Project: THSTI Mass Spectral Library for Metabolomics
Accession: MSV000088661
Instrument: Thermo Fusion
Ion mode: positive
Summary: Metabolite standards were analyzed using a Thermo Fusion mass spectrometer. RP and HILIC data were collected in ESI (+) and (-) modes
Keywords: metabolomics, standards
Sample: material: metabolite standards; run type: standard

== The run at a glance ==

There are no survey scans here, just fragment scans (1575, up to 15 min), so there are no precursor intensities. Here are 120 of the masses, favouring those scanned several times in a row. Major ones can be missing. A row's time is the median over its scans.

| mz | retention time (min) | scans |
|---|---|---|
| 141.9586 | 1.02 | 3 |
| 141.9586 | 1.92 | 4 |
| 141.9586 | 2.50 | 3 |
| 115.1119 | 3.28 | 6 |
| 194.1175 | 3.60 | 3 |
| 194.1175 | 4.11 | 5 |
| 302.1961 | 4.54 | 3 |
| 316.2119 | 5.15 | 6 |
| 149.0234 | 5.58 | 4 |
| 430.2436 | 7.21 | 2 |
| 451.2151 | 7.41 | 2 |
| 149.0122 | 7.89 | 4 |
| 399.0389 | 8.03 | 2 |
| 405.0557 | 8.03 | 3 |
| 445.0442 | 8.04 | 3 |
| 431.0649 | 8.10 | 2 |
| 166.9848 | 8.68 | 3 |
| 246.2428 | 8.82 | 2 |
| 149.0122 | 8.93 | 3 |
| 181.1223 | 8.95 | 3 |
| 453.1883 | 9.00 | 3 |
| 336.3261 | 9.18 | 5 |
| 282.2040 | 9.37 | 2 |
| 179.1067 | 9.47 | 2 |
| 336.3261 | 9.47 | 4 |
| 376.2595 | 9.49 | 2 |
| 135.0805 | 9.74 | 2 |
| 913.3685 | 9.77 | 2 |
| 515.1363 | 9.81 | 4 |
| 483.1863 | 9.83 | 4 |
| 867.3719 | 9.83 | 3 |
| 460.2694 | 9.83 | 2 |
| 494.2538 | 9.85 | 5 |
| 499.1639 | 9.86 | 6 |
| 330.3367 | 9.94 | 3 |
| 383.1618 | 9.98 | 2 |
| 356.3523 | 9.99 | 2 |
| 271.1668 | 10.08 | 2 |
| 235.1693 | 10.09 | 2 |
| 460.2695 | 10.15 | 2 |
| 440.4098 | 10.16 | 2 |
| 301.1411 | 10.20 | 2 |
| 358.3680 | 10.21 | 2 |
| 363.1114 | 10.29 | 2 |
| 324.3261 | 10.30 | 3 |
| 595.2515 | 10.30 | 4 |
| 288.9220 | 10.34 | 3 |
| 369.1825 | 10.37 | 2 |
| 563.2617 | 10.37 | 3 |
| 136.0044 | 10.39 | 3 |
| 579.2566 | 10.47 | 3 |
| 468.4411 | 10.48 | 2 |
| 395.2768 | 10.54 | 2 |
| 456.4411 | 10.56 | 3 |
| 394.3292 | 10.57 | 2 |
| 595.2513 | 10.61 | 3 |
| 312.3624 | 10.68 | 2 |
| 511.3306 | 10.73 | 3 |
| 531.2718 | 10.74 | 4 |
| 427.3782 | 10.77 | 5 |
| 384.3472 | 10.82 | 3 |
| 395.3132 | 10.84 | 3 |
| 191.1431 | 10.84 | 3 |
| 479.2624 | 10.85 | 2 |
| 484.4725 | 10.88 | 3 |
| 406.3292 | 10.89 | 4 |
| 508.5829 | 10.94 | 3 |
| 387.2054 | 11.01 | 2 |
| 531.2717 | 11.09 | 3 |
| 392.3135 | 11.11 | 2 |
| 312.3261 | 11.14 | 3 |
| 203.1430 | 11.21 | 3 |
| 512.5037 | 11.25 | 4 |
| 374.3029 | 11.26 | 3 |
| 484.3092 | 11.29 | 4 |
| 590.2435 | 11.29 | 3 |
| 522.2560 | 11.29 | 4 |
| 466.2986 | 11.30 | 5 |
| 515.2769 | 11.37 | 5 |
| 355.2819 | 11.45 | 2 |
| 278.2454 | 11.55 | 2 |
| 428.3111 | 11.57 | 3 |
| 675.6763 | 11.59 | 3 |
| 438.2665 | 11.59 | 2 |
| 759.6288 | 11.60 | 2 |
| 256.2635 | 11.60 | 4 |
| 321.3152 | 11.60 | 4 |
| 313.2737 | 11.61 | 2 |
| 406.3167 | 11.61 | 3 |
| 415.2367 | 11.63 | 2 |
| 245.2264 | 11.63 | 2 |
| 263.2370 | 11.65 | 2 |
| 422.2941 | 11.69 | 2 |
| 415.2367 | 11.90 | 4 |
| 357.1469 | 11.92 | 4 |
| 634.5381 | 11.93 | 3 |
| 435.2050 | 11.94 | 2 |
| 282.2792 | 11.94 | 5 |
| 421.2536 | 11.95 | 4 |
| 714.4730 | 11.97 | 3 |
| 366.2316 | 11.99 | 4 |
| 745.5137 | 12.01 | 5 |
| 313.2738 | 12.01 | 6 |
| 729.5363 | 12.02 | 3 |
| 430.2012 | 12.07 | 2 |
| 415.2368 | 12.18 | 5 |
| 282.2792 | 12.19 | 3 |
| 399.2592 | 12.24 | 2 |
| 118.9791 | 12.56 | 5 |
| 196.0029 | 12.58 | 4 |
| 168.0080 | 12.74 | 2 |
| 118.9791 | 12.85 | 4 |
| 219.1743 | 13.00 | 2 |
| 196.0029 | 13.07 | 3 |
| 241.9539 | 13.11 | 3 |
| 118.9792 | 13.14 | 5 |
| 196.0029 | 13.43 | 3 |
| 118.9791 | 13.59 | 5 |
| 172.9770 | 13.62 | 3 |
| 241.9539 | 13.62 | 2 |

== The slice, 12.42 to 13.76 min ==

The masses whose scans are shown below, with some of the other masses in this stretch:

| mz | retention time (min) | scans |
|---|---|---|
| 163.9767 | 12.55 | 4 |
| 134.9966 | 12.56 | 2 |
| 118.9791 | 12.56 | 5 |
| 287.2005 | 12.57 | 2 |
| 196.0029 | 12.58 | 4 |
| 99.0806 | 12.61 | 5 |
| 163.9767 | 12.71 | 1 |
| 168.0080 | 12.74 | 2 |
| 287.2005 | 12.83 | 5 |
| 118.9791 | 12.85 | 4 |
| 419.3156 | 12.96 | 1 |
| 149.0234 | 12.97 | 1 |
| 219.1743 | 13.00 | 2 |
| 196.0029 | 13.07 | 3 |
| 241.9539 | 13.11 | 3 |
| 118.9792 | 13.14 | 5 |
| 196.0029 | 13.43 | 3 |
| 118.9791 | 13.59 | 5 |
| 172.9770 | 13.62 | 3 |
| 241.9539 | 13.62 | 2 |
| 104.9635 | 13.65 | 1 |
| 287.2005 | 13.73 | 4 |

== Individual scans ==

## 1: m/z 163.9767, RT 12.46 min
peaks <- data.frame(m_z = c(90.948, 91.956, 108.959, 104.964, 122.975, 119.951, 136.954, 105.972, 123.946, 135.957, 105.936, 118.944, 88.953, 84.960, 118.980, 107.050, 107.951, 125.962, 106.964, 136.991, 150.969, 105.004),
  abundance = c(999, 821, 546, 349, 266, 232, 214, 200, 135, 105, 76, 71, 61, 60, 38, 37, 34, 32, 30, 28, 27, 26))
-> Reads as inorganic or metal-containing ion. Confidence 0.80.

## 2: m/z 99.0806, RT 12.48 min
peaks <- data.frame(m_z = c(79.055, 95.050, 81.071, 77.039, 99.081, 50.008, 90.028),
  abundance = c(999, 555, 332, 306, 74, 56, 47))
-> Likely formula C6H10O ([M+H]+, ion C6H11O+).

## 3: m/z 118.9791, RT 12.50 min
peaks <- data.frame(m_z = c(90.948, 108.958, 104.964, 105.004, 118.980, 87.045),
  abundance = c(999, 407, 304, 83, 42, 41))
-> Reads as inorganic or metal-containing ion. Confidence 0.80.

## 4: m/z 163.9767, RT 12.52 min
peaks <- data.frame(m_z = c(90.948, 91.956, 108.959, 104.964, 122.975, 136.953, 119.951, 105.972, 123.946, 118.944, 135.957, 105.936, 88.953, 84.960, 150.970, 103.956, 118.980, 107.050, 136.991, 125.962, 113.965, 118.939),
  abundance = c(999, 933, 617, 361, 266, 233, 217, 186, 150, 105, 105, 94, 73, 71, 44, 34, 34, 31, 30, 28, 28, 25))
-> Reads as inorganic or metal-containing ion. Confidence 0.80.

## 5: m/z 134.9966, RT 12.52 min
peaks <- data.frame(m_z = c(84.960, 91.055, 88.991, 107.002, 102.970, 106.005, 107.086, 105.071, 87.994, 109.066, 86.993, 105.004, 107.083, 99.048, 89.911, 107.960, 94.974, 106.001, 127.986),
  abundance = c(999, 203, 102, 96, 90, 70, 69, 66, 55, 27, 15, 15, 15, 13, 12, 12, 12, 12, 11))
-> Reads as calcium adduct ion (CaC2H7O4+). Confidence 0.92.

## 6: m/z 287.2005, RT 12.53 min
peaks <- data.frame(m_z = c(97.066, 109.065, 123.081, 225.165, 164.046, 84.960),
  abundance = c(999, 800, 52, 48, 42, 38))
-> Tentatively 4-Androstene-3,17-dione, CC12CCC3C(CCC4=CC(=O)CCC43C)C1CCC2=O or a related isomer (C19H26O2, [M+H]+). Confidence 0.63. Class: Steroids and steroid derivatives.
Possible structures for C19H26O2 [M+H]+ (probability):
4-Androstene-3,17-dione, CC12CCC3C(CCC4=CC(=O)CCC43C)C1CCC2=O: 0.31
CC1C(=O)CCC2C1CC1C2CCC2=CC(=O)CCC21C: 0.04
something else: 0.65
Peak formulas, by exact mass:
m/z 225.165 C17H21+ loss of C2H6O2
m/z 123.081 C8H11O+
m/z 109.065 C7H9O+
m/z 97.066 C6H9O+

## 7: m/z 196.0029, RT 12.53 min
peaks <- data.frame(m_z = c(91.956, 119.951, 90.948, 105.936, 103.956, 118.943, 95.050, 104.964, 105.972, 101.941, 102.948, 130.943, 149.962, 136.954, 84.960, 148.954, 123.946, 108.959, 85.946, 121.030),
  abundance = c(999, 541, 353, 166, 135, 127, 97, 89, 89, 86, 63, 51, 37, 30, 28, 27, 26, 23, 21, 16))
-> Reads as inorganic or metal-containing ion. Confidence 0.80.

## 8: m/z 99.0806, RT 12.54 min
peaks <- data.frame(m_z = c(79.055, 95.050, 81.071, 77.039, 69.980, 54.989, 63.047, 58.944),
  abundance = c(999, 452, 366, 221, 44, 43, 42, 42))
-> Likely formula C6H10O ([M+H]+, ion C6H11O+).

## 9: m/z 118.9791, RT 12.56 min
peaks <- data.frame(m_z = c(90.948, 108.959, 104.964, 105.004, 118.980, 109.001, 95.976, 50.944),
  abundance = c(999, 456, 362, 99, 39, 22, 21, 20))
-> Reads as inorganic or metal-containing ion. Confidence 0.80.

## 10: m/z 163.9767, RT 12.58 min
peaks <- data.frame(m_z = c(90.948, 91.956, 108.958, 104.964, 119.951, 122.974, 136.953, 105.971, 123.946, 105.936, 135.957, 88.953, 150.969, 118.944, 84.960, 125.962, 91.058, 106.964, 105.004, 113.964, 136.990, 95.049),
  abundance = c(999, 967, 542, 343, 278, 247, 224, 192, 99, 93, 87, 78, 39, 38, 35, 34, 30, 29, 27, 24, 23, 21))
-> Reads as inorganic or metal-containing ion. Confidence 0.80.

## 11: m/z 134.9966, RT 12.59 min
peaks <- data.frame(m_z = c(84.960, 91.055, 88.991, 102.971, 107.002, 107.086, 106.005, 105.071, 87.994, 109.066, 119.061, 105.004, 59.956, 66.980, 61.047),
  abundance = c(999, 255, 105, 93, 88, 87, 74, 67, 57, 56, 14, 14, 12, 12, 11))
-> Reads as calcium adduct ion (CaC2H7O4+). Confidence 0.92.

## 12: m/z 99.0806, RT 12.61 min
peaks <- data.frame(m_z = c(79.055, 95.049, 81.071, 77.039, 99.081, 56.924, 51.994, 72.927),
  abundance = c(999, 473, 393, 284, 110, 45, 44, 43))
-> Likely formula C6H10O ([M+H]+, ion C6H11O+).

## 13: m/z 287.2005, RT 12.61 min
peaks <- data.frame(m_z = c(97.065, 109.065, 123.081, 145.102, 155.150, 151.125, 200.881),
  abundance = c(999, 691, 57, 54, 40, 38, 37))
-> Tentatively 4-Androstene-3,17-dione, CC12CCC3C(CCC4=CC(=O)CCC43C)C1CCC2=O or a related isomer (C19H26O2, [M+H]+). Confidence 0.63. Class: Steroids and steroid derivatives.
Possible structures for C19H26O2 [M+H]+ (probability):
4-Androstene-3,17-dione, CC12CCC3C(CCC4=CC(=O)CCC43C)C1CCC2=O: 0.31
CC1C(=O)CCC2C1CC1C2CCC2=CC(=O)CCC21C: 0.04
something else: 0.65
Peak formulas, by exact mass:
m/z 145.102 C11H13+
m/z 123.081 C8H11O+
m/z 109.065 C7H9O+
m/z 97.065 C6H9O+

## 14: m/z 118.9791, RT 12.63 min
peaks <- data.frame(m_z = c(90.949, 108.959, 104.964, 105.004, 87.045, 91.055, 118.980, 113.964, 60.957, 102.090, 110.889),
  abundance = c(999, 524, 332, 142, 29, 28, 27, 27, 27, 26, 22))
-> Reads as inorganic or metal-containing ion. Confidence 0.80.

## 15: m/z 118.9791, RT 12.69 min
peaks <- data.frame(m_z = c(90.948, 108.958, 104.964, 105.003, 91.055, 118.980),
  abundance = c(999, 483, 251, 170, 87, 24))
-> Reads as inorganic or metal-containing ion. Confidence 0.80.

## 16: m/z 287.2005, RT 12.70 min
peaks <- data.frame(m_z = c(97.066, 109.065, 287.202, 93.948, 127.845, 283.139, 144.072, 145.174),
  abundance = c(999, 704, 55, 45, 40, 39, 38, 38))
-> Tentatively 4-Androstene-3,17-dione, CC12CCC3C(CCC4=CC(=O)CCC43C)C1CCC2=O (C19H26O2, [M+H]+). Confidence 0.52. Class: Steroids and steroid derivatives.
Possible structures for C19H26O2 [M+H]+ (probability):
4-Androstene-3,17-dione, CC12CCC3C(CCC4=CC(=O)CCC43C)C1CCC2=O: 0.52
CC1C(=O)CCC2C1CC1C2CCC2=CC(=O)CCC21C: 0.07
CC1CC(=O)C=C2CCC3C(CCC4(C)C(=O)CCC34)C21: 0.04
something else: 0.37
Peak formulas, by exact mass:
m/z 287.202 precursor
m/z 109.065 C7H9O+
m/z 97.066 C6H9O+

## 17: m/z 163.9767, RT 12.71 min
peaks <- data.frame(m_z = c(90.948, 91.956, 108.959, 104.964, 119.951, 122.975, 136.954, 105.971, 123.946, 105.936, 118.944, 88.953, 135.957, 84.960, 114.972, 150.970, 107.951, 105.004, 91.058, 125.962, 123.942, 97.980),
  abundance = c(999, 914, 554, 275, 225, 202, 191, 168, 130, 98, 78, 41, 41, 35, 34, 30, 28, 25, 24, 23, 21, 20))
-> Reads as inorganic or metal-containing ion. Confidence 0.80.

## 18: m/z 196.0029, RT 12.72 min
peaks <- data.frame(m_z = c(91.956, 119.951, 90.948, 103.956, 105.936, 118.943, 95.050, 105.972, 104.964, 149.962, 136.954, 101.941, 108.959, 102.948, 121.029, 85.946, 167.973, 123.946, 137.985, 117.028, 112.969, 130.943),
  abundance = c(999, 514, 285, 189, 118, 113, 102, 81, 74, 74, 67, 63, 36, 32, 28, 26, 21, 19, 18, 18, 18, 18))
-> Reads as inorganic or metal-containing ion. Confidence 0.80.

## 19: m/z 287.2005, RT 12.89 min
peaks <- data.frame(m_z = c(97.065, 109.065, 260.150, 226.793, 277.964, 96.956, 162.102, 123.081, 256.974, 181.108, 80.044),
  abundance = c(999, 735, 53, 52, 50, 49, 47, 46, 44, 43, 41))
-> Tentatively 4-Androstene-3,17-dione, CC12CCC3C(CCC4=CC(=O)CCC43C)C1CCC2=O or a related isomer (C19H26O2, [M+H]+). Confidence 0.62. Class: Steroids and steroid derivatives.
Possible structures for C19H26O2 [M+H]+ (probability):
4-Androstene-3,17-dione, CC12CCC3C(CCC4=CC(=O)CCC43C)C1CCC2=O: 0.30
CC1C(=O)CCC2C1CC1C2CCC2=CC(=O)CCC21C: 0.04
something else: 0.66
Peak formulas, by exact mass:
m/z 123.081 C8H11O+
m/z 109.065 C7H9O+
m/z 97.065 C6H9O+

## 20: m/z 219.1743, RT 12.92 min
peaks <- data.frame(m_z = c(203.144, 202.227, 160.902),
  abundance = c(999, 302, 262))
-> Composition C15H23O+; not identified further. Confidence 0.97.
Peak formulas, by exact mass:
m/z 203.144 C14H19O+ loss of CH4

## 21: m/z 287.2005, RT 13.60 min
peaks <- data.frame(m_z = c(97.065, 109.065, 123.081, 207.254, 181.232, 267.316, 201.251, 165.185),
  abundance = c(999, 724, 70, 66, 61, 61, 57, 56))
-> Tentatively 4-Androstene-3,17-dione, CC12CCC3C(CCC4=CC(=O)CCC43C)C1CCC2=O or a related isomer (C19H26O2, [M+H]+). Confidence 0.62. Class: Steroids and steroid derivatives.
Possible structures for C19H26O2 [M+H]+ (probability):
4-Androstene-3,17-dione, CC12CCC3C(CCC4=CC(=O)CCC43C)C1CCC2=O: 0.31
CC1C(=O)CCC2C1CC1C2CCC2=CC(=O)CCC21C: 0.04
something else: 0.65
Peak formulas, by exact mass:
m/z 123.081 C8H11O+
m/z 109.065 C7H9O+
m/z 97.065 C6H9O+

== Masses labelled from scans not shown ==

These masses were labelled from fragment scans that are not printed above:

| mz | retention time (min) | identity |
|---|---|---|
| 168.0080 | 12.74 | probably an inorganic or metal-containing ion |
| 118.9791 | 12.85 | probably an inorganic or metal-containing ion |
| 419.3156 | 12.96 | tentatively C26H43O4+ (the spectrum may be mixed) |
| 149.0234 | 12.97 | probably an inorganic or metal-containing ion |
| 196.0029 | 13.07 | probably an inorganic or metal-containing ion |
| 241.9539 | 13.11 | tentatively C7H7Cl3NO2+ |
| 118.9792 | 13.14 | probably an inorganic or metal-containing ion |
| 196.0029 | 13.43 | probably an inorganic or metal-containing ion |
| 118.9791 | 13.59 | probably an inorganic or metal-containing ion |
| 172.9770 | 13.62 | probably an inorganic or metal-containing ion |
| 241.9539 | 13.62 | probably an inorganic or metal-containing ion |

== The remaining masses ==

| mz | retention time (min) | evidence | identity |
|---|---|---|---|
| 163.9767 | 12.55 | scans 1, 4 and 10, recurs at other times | probably an inorganic or metal-containing ion (perhaps background, or a peak's tail) |
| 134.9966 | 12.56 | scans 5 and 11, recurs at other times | probably a calcium adduct ion (perhaps background, or a peak's tail) |
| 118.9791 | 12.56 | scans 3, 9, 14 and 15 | probably an inorganic or metal-containing ion |
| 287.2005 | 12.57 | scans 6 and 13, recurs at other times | tentatively 4-Androstene-3,17-dione or an isomer, C19H26O2 [M+H]+ (perhaps background, or a peak's tail) |
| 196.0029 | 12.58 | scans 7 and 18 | probably an inorganic or metal-containing ion |
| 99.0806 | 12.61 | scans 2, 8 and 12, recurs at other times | probably C6H10O [M+H]+ (perhaps background, or a peak's tail) |
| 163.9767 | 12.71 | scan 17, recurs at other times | probably an inorganic or metal-containing ion (perhaps background, or a peak's tail) |
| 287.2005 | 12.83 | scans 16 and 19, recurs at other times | tentatively 4-Androstene-3,17-dione, C19H26O2 [M+H]+ (perhaps background, or a peak's tail) |
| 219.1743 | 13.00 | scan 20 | C15H23O+ |
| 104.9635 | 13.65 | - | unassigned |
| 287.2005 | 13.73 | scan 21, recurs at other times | tentatively 4-Androstene-3,17-dione or an isomer, C19H26O2 [M+H]+ (perhaps background, or a peak's tail) |